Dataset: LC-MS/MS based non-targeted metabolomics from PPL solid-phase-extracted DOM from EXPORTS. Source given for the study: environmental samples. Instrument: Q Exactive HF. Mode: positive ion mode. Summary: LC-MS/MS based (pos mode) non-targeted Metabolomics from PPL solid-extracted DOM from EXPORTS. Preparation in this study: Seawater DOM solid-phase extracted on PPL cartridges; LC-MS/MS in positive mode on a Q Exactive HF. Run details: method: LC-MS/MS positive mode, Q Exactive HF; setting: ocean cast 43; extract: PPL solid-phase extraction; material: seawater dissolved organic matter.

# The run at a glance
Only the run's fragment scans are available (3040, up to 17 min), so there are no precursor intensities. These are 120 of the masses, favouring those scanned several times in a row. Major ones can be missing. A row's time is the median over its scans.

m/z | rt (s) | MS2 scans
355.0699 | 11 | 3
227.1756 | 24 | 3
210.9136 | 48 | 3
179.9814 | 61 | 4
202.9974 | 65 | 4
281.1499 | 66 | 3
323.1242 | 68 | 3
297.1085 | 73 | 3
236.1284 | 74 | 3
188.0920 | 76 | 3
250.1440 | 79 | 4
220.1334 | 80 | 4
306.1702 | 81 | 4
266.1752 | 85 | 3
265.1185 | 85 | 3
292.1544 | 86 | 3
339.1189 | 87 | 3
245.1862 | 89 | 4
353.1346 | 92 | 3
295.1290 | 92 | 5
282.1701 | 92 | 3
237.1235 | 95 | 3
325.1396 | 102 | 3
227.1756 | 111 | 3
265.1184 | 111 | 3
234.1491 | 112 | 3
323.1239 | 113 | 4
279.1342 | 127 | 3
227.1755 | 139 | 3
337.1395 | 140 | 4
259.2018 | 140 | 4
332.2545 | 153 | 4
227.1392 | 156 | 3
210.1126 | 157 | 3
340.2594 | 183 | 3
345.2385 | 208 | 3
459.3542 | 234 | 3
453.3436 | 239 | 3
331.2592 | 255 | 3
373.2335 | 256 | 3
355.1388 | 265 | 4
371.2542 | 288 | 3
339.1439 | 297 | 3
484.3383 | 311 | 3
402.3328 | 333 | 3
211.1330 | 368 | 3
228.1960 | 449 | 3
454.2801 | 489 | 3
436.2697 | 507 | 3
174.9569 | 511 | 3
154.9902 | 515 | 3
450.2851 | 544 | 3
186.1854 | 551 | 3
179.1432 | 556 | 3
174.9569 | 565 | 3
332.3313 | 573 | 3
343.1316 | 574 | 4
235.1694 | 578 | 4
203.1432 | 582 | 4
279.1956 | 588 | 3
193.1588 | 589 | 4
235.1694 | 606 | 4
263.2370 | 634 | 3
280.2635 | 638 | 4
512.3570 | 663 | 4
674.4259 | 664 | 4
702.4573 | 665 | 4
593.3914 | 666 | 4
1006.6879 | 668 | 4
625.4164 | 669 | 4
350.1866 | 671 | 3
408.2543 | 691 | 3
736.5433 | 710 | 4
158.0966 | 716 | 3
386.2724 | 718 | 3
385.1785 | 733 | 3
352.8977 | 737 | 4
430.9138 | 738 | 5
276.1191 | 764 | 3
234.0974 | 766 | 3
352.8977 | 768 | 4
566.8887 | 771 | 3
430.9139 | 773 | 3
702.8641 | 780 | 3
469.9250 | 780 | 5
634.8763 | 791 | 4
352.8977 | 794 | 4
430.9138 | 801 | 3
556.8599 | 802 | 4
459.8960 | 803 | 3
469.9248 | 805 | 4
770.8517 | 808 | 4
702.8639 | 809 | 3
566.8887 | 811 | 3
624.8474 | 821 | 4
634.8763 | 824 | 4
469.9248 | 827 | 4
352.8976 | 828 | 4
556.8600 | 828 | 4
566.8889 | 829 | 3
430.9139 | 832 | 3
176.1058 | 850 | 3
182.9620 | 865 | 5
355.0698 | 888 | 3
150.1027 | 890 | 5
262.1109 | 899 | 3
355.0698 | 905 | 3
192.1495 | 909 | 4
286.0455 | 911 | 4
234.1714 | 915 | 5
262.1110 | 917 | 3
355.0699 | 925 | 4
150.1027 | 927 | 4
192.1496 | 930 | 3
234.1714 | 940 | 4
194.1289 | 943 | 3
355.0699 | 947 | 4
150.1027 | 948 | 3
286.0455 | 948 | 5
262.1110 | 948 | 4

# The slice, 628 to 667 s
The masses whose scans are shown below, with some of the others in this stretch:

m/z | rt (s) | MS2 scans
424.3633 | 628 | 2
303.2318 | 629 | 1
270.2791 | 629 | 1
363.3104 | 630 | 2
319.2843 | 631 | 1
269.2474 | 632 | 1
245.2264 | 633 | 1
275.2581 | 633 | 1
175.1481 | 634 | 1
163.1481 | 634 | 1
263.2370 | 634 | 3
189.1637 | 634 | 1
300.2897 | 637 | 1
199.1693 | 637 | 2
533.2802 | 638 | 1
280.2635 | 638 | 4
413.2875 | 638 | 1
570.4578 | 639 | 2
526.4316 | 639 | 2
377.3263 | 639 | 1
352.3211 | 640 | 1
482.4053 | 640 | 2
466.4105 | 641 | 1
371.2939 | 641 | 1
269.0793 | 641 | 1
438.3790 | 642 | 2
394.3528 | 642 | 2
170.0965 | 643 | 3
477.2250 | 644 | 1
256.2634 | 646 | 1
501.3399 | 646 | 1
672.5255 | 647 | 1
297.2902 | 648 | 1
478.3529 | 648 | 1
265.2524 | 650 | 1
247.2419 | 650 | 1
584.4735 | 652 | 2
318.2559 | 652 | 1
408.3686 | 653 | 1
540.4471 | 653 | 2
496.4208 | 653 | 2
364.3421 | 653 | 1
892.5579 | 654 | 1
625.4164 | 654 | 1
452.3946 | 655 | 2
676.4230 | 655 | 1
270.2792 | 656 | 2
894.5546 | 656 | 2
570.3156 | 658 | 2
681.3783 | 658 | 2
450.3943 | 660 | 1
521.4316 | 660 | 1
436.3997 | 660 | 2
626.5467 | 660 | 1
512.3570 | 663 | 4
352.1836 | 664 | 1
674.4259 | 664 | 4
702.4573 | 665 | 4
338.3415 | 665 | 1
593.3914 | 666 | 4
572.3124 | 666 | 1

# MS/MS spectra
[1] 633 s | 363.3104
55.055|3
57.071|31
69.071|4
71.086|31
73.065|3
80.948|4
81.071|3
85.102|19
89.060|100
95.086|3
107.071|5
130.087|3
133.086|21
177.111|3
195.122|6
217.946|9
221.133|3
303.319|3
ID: Likely 3,6,9,12-Tetraoxatetracosan-1-ol, CCCCCCCCCCCCOCCOCCOCCOCCO or a close isomer (C20H42O5, [M+H]+). (p = 0.88).
Peak assignments: 107.071 = C4H11O3+; 85.102 = C6H13+; 71.086 = C5H11+; 69.071 = C5H9+; 57.071 = C4H9+

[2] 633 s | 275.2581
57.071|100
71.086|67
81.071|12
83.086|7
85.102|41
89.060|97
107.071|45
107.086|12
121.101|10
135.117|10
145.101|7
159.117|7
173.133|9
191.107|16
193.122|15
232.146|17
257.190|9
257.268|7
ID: Tentatively 2-(2-dodecoxyethoxy)ethanol, CCCCCCCCCCCCOCCOCCO or a related isomer (C16H34O3, [M+H]+). (p = 0.65).
Peak assignments: 135.117 = C10H15+; 121.101 = C9H13+; 107.086 = C8H11+; 107.071 = C4H11O3+ (loss of C12H24); 85.102 = C6H13+ (loss of C10H22O3); 83.086 = C6H11+; 81.071 = C6H9+; 71.086 = C5H11+; 57.071 = C4H9+

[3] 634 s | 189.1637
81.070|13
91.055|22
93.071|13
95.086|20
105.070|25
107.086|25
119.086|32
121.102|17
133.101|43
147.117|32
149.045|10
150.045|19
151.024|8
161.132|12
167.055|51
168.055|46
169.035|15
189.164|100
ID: The ion is C14H21+. (p = 0.95).
Peak assignments: 189.164 = C14H21+ precursor; 161.132 = C12H17+ (loss of C2H4); 147.117 = C11H15+ (loss of C3H6); 133.101 = C10H13+ (loss of C4H8); 121.102 = C9H13+ (loss of C5H8); 119.086 = C9H11+ (loss of C5H10); 107.086 = C8H11+ (loss of C6H10); 105.070 = C8H9+ (loss of C6H12); 95.086 = C7H11+ (loss of C7H10); 93.071 = C7H9+ (loss of C7H12); 91.055 = C7H7+ (loss of C7H14); 81.070 = C6H9+ (loss of C8H12)

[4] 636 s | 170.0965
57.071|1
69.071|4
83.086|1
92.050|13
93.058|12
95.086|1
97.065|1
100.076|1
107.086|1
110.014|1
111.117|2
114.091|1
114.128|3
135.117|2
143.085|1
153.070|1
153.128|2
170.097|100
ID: The ion is C12H12N+. (p = 1.00).
Peak assignments: 170.097 = C12H12N+ precursor; 153.070 = C12H9+ (loss of NH3); 93.058 = C6H7N+•; 92.050 = C6H6N+ (loss of C6H6)

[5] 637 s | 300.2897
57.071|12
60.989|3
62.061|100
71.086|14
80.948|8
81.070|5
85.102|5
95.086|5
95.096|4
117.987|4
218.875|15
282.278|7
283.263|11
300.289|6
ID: Likely Palmitoylethanolamide, CCCCCCCCCCCCCCCC(=O)NCCO or a close isomer (C18H37NO2, [M+H]+). (p = 0.86).
Peak assignments: 300.289 = C18H38NO2+ precursor; 95.086 = C7H11+; 85.102 = C6H13+; 81.070 = C6H9+; 71.086 = C5H11+; 62.061 = C2H8NO+; 57.071 = C4H9+

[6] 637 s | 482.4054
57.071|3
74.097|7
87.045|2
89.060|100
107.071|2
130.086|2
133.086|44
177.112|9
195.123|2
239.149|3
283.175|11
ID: Likely formula C25H52O7 ([M+NH4]+, ion C25H56NO7+). (p = 0.93). Likely class: Organooxygen compounds.
Peak assignments: 283.175 = C12H27O7+ (loss of C13H29N)
Candidates for C25H52O7 [M+NH4]+, with the chance of each: CCCCCCCCCCCCCOCCOCCOCCOCCOCCOCCO, p=0.21; CCCCCCCCCCCC(C)OCCOCCOCCOCCOCCOCCO (in silico), p=0.12; CC(C)CCCCCCCCCCOCCOCCOCCOCCOCCOCCO, p=0.03; none of these, p=0.64

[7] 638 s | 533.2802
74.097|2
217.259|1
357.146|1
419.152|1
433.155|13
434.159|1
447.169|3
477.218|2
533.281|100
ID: The ion is C35H37N2O3+.

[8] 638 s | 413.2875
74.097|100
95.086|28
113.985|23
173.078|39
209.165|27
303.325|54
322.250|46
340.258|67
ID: The ion is C21H42NaO6+. Another ion of the same compound would help confirm this.

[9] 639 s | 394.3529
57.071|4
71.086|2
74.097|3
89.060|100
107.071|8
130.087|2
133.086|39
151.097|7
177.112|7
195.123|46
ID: Likely formula C21H44O5 ([M+NH4]+, ion C21H48NO5+). (p = 0.98).
Peak assignments: 195.123 = C8H19O5+ (loss of C13H29N); 151.097 = C6H15O4+; 107.071 = C4H11O3+
Candidates for C21H44O5 [M+NH4]+, with the chance of each: 2-[2-[2-(2-tridecoxyethoxy)ethoxy]ethoxy]ethanol, CCCCCCCCCCCCCOCCOCCOCCOCCO, p=0.13; 2-[2-[2-(2-tridecan-7-yloxyethoxy)ethoxy]ethoxy]ethanol, CCCCCCC(CCCCCC)OCCOCCOCCOCCO, p=0.06; CCCCCCCCCCCC(C)OCCOCCOCCOCCO (in silico), p=0.04; none of these, p=0.77

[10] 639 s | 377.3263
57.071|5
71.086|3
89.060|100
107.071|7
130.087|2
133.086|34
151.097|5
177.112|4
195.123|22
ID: Elutes with scan 9, and together they fit one molecule, C21H44O5, as [M+NH4]+ there and [M+H]+ here. Tentatively 2-[2-[2-(2-tridecoxyethoxy)ethoxy]ethoxy]ethanol, CCCCCCCCCCCCCOCCOCCOCCOCCO or a related isomer (C21H44O5, [M+H]+). (p = 0.58). Likely class: Organooxygen compounds.
Peak assignments: 195.123 = C8H19O5+ (loss of C13H26); 151.097 = C6H15O4+; 107.071 = C4H11O3+; 57.071 = C4H9+

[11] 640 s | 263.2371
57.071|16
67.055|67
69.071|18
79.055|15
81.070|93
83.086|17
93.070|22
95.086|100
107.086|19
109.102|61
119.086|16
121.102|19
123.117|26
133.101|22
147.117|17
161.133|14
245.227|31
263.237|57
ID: The ion is C18H31O+. (p = 1.00).
Peak assignments: 263.237 = C18H31O+ precursor; 245.227 = C18H29+ (loss of H2O); 161.133 = C12H17+ (loss of C6H14O); 147.117 = C11H15+ (loss of C7H16O); 133.101 = C10H13+ (loss of C8H18O); 123.117 = C9H15+ (loss of C9H16O); 121.102 = C9H13+ (loss of C9H18O); 119.086 = C9H11+ (loss of C9H20O); 109.102 = C8H13+ (loss of C10H18O); 107.086 = C8H11+ (loss of C10H20O); 95.086 = C7H11+ (loss of C11H20O); 93.070 = C7H9+ (loss of C11H22O); 83.086 = C6H11+ (loss of C12H20O); 81.070 = C6H9+ (loss of C12H22O); 79.055 = C6H7+ (loss of C12H24O); 69.071 = C5H9+ (loss of C13H22O); 67.055 = C5H7+ (loss of C13H24O); 57.071 = C4H9+

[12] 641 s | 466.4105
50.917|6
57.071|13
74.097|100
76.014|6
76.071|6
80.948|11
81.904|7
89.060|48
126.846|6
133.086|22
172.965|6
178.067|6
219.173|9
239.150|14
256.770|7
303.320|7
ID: Tentative composition C25H56NO6+. (p = 0.82).
Peak assignments: 239.150 = C10H23O6+; 57.071 = C4H9+

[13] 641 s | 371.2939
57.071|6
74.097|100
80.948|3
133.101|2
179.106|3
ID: Likely siloxane background ion. This scan alone may not settle the call. (p = 0.89)

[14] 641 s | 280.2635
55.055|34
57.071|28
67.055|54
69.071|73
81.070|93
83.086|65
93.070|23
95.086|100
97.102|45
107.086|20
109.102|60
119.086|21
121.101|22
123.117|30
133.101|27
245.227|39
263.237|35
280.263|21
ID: Tentatively the lipid FA 18:2 amide (C18H33NO, [M+H]+). (p = 0.66).
Peak assignments: 280.263 = C18H34NO+ precursor; 263.237 = C18H31O+ (loss of NH3); 245.227 = C18H29+ (loss of H2O + NH3); 133.101 = C10H13+; 123.117 = C9H15+ (loss of C9H19NO); 121.101 = C9H13+ (loss of C9H21NO); 119.086 = C9H11+; 109.102 = C8H13+ (loss of C10H21NO); 107.086 = C8H11+ (loss of C10H23NO); 97.102 = C7H13+ (loss of C11H21NO); 95.086 = C7H11+ (loss of C11H23NO); 93.070 = C7H9+ (loss of C11H25NO); 83.086 = C6H11+ (loss of C12H23NO); 81.070 = C6H9+ (loss of C12H25NO); 69.071 = C5H9+; 67.055 = C5H7+; 57.071 = C4H9+; 55.055 = C4H7+

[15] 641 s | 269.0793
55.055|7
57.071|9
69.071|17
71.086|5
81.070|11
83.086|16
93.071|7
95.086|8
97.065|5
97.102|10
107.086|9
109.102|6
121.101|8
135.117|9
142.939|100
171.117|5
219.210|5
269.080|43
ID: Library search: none. No formula scored well. By mass alone: 109.102 C8H13+, 107.086 C8H11+, 97.102 C7H13+, 97.065 C6H9O+, 95.086 C7H11+, 93.071 C7H9+, 83.086 C6H11+, 81.070 C6H9+, 69.071 C5H9+.

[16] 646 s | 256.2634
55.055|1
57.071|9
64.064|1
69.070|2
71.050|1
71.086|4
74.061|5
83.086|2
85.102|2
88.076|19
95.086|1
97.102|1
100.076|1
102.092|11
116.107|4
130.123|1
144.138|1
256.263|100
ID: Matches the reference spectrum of Palmitamide. Formula C16H33NO, ion [M+H]+, structure CCCCCCCCCCCCCCCC(N)=O. Branching and double-bond position are not determined by this spectrum.
Peak assignments: 256.263 = C16H34NO+ precursor; 144.138 = C8H18NO+ (loss of C8H16); 130.123 = C7H16NO+ (loss of C9H18); 116.107 = C6H14NO+ (loss of C10H20); 102.092 = C5H12NO+ (loss of C11H22); 100.076 = C5H10NO+ (loss of C11H24); 97.102 = C7H13+ (loss of C9H21NO); 95.086 = C7H11+; 88.076 = C4H10NO+ (loss of C12H24); 85.102 = C6H13+ (loss of C10H21NO); 83.086 = C6H11+ (loss of C10H23NO); 74.061 = C3H8NO+ (loss of C13H26); 71.086 = C5H11+ (loss of C11H23NO); 71.050 = C4H7O+ (loss of C12H27N); 69.070 = C5H9+ (loss of C11H25NO); 57.071 = C4H9+ (loss of C12H25NO); 55.055 = C4H7+

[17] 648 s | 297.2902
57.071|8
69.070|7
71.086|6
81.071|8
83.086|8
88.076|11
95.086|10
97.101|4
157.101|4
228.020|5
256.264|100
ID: Tentative composition C18H37N2O+. (p = 0.77).
Peak assignments: 256.264 = C16H34NO+ (loss of C2H3N); 97.101 = C7H13+; 95.086 = C7H11+; 88.076 = C4H10NO+; 83.086 = C6H11+; 81.071 = C6H9+; 71.086 = C5H11+; 69.070 = C5H9+; 57.071 = C4H9+

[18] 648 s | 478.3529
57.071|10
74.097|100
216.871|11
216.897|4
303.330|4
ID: Tentative composition C28H48NO5+. (p = 0.57).
Peak assignments: 74.097 = C4H12N+; 57.071 = C4H9+
Candidates for C28H47NO5 [M+H]+, with the chance of each: CCCCNC(=O)CC(O)CC(O)CCC1C(C)C=CC2=CC(C)CC(OC(=O)C(C)CC)C21, p=0.13; none of these, p=0.87

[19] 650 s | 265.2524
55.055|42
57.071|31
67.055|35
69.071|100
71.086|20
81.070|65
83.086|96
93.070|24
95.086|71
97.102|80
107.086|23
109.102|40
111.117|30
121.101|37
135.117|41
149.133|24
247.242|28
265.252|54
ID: The ion is C18H33O+. (p = 1.00). Likely class: Fatty Acyls.
Peak assignments: 265.252 = C18H33O+ precursor; 247.242 = C18H31+ (loss of H2O); 149.133 = C11H17+ (loss of C7H16O); 135.117 = C10H15+ (loss of C8H18O); 121.101 = C9H13+ (loss of C9H20O); 111.117 = C8H15+ (loss of C10H18O); 109.102 = C8H13+ (loss of C10H20O); 107.086 = C8H11+ (loss of C10H22O); 97.102 = C7H13+ (loss of C11H20O); 95.086 = C7H11+ (loss of C11H22O); 93.070 = C7H9+ (loss of C11H24O); 83.086 = C6H11+ (loss of C12H22O); 81.070 = C6H9+ (loss of C12H24O); 71.086 = C5H11+ (loss of C13H22O); 69.071 = C5H9+ (loss of C13H24O); 67.055 = C5H7+ (loss of C13H26O); 57.071 = C4H9+; 55.055 = C4H7+

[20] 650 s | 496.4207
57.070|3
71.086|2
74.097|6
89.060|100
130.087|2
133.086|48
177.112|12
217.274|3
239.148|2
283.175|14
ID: Likely formula C26H54O7 ([M+NH4]+, ion C26H58NO7+). (p = 0.91)

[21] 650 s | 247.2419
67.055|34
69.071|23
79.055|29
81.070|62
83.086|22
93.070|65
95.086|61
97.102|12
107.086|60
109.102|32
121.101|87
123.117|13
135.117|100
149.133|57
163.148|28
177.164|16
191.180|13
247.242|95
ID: The ion is C18H31+. (p = 1.00).
Peak assignments: 247.242 = C18H31+ precursor; 191.180 = C14H23+ (loss of C4H8); 177.164 = C13H21+ (loss of C5H10); 163.148 = C12H19+ (loss of C6H12); 149.133 = C11H17+ (loss of C7H14); 135.117 = C10H15+ (loss of C8H16); 123.117 = C9H15+ (loss of C9H16); 121.101 = C9H13+ (loss of C9H18); 109.102 = C8H13+ (loss of C10H18); 107.086 = C8H11+ (loss of C10H20); 97.102 = C7H13+ (loss of C11H18); 95.086 = C7H11+ (loss of C11H20); 93.070 = C7H9+ (loss of C11H22); 83.086 = C6H11+ (loss of C12H20); 81.070 = C6H9+ (loss of C12H22); 79.055 = C6H7+ (loss of C12H24); 69.071 = C5H9+ (loss of C13H22); 67.055 = C5H7+ (loss of C13H24)

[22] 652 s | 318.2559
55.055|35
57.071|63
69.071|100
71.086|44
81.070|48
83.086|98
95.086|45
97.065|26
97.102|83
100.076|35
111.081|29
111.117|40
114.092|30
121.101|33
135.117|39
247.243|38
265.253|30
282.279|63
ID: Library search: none. No formula scored well. Losses from the precursor: HCl to 282.279. By mass alone: 135.117 C10H15+, 121.101 C9H13+, 114.092 C6H12NO+, 111.117 C8H15+, 111.081 C7H11O+, 100.076 C5H10NO+, 97.102 C7H13+, 97.065 C6H9O+, 95.086 C7H11+, 83.086 C6H11+, 81.070 C6H9+, 71.086 C5H11+, 69.071 C5H9+.

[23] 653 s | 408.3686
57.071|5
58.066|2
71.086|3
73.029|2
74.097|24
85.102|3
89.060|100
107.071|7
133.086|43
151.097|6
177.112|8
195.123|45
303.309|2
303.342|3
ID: The ion is C22H50NO5+. (p = 0.99). Likely class: Organooxygen compounds.
Peak assignments: 195.123 = C8H19O5+; 151.097 = C6H15O4+; 107.071 = C4H11O3+; 57.071 = C4H9+

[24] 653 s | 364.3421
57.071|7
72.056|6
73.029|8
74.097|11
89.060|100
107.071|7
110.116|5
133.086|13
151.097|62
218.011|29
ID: Tentatively 2-[2-(2-tetradecoxyethoxy)ethoxy]ethanol, CCCCCCCCCCCCCCOCCOCCOCCO or a related isomer (C20H42O4, [M+NH4]+). (p = 0.57).
Peak assignments: 151.097 = C6H15O4+; 107.071 = C4H11O3+; 73.029 = C3H5O2+; 57.071 = C4H9+

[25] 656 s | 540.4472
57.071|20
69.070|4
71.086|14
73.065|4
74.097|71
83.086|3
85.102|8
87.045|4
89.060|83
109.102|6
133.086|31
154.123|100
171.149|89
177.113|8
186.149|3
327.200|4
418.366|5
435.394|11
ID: The ion is C28H62NO8+. (p = 0.93).
Peak assignments: 154.123 = C9H16NO+; 109.102 = C8H13+; 85.102 = C6H13+; 71.086 = C5H11+; 57.071 = C4H9+

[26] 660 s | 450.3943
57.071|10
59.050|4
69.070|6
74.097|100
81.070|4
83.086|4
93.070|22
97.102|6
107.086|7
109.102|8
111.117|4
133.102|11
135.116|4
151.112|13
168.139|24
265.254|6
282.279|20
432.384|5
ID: Tentative composition C28H52NO3+. (p = 0.84).
Peak assignments: 265.254 = C18H33O+ (loss of C10H19NO2); 168.139 = C10H18NO+; 151.112 = C10H15O+; 133.102 = C10H13+; 111.117 = C8H15+; 109.102 = C8H13+; 107.086 = C8H11+; 97.102 = C7H13+; 93.070 = C7H9+; 83.086 = C6H11+; 81.070 = C6H9+; 74.097 = C4H12N+; 69.070 = C5H9+; 59.050 = C3H7O+; 57.071 = C4H9+

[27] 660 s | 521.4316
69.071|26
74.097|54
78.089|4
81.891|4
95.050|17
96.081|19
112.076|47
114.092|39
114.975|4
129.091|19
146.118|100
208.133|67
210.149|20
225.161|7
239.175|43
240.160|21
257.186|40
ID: Tentative composition C31H57N2O4+. (p = 0.57).
Peak assignments: 240.160 = C13H22NO3+; 225.161 = C12H21N2O2+; 210.149 = C12H20NO2+; 208.133 = C12H18NO2+; 146.118 = C7H16NO2+; 129.091 = C7H13O2+; 114.092 = C6H12NO+; 112.076 = C6H10NO+; 96.081 = C6H10N+; 95.050 = C6H7O+; 74.097 = C4H12N+; 69.071 = C5H9+

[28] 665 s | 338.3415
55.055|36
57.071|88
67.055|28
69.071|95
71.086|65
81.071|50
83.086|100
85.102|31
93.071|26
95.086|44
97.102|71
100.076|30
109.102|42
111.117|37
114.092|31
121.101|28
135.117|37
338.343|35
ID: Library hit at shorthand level: FA 22:1 amide | C22H43NO | [M+H]+. The chain is known only by its carbons and double bonds.
Peak assignments: 338.343 = C22H44NO+ precursor; 135.117 = C10H15+; 121.101 = C9H13+; 114.092 = C6H12NO+; 111.117 = C8H15+; 109.102 = C8H13+; 100.076 = C5H10NO+; 97.102 = C7H13+; 95.086 = C7H11+; 93.071 = C7H9+; 85.102 = C6H13+; 83.086 = C6H11+; 81.071 = C6H9+; 71.086 = C5H11+; 69.071 = C5H9+; 67.055 = C5H7+; 57.071 = C4H9+; 55.055 = C4H7+

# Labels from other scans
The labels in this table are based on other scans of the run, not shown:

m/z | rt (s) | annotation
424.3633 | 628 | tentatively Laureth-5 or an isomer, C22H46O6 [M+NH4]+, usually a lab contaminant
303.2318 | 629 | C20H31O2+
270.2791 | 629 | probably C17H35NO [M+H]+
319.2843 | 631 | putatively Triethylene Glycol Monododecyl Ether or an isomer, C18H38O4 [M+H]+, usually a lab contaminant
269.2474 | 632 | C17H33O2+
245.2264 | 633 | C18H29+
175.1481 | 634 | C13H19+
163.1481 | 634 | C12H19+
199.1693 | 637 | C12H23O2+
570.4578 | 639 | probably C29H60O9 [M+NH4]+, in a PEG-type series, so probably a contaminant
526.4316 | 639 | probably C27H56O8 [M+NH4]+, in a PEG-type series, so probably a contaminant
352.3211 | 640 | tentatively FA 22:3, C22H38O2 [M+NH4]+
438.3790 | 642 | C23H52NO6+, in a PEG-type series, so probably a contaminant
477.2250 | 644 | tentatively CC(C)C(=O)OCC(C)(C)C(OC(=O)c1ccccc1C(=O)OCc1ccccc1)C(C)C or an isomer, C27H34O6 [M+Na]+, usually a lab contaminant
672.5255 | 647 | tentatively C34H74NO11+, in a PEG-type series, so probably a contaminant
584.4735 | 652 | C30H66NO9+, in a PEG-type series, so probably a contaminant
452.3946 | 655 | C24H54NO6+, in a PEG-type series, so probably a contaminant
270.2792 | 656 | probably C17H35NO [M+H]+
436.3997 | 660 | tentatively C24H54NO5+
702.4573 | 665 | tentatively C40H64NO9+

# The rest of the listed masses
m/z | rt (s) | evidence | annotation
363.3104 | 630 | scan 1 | likely 3,6,9,12-Tetraoxatetracosan-1-ol or an isomer, C20H42O5 [M+H]+, usually a lab contaminant
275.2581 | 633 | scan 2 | tentatively 2-(2-dodecoxyethoxy)ethanol or an isomer, C16H34O3 [M+H]+, usually a lab contaminant
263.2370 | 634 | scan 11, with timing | probably [M+H-NH3]+ of the molecule that gives 280.2635 (tentatively FA 18:2 amide)
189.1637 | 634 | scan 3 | C14H21+
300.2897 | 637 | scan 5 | likely Palmitoylethanolamide or an isomer, C18H37NO2 [M+H]+
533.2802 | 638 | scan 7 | probably C35H37N2O3+
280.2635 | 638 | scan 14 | tentatively FA 18:2 amide, C18H33NO [M+H]+
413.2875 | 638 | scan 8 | probably C21H42NaO6+
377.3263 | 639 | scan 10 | tentatively 2-[2-[2-(2-tridecoxyethoxy)ethoxy]ethoxy]ethanol or an isomer, C21H44O5 [M+H]+, usually a lab contaminant
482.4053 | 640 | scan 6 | probably C25H52O7 [M+NH4]+, in a PEG-type series, so probably a contaminant
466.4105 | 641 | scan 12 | tentatively C25H56NO6+
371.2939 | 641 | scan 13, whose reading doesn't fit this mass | unknown
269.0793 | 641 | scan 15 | unknown
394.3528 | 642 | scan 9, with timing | probably [M+NH4]+ of the molecule that gives 377.3263 (C21H44O5), usually a lab contaminant
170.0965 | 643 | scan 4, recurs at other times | C12H12N+ (perhaps background, or a peak's tail)
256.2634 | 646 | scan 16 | putatively Palmitamide or an isomer, C16H33NO [M+H]+, usually a lab contaminant
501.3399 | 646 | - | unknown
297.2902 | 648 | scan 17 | tentatively C18H37N2O+
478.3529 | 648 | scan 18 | tentatively C28H48NO5+
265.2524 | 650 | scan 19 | C18H33O+
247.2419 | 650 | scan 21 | C18H31+
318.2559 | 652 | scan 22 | unknown
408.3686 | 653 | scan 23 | C22H50NO5+, in a PEG-type series, so probably a contaminant
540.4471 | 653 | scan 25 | C28H62NO8+, in a PEG-type series, so probably a contaminant
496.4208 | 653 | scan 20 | probably C26H54O7 [M+NH4]+, in a PEG-type series, so probably a contaminant
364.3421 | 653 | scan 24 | tentatively 2-[2-(2-tetradecoxyethoxy)ethoxy]ethanol or an isomer, C20H42O4 [M+NH4]+, usually a lab contaminant
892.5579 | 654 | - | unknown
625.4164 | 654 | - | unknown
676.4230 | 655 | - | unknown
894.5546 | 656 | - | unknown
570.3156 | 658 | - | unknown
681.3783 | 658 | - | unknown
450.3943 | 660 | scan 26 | tentatively C28H52NO3+
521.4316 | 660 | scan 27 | tentatively C31H57N2O4+
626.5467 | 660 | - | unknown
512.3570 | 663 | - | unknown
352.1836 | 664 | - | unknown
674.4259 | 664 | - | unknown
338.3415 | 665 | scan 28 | putatively FA 22:1 amide, C22H43NO [M+H]+, usually a lab contaminant
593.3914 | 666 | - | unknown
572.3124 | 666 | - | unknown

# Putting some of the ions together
- At 638 s, 2 masses probably come from one molecule, tentatively FA 18:2 amide (C18H33NO): 280.2635 [M+H]+ and 263.2370 [M+H-NH3]+.
- At 639 s, 2 masses probably come from one molecule, tentatively 2-[2-[2-(2-tridecoxyethoxy)ethoxy]ethoxy]ethanol or an isomer (C21H44O5), usually a lab contaminant: 377.3263 [M+H]+ and 394.3528 [M+NH4]+.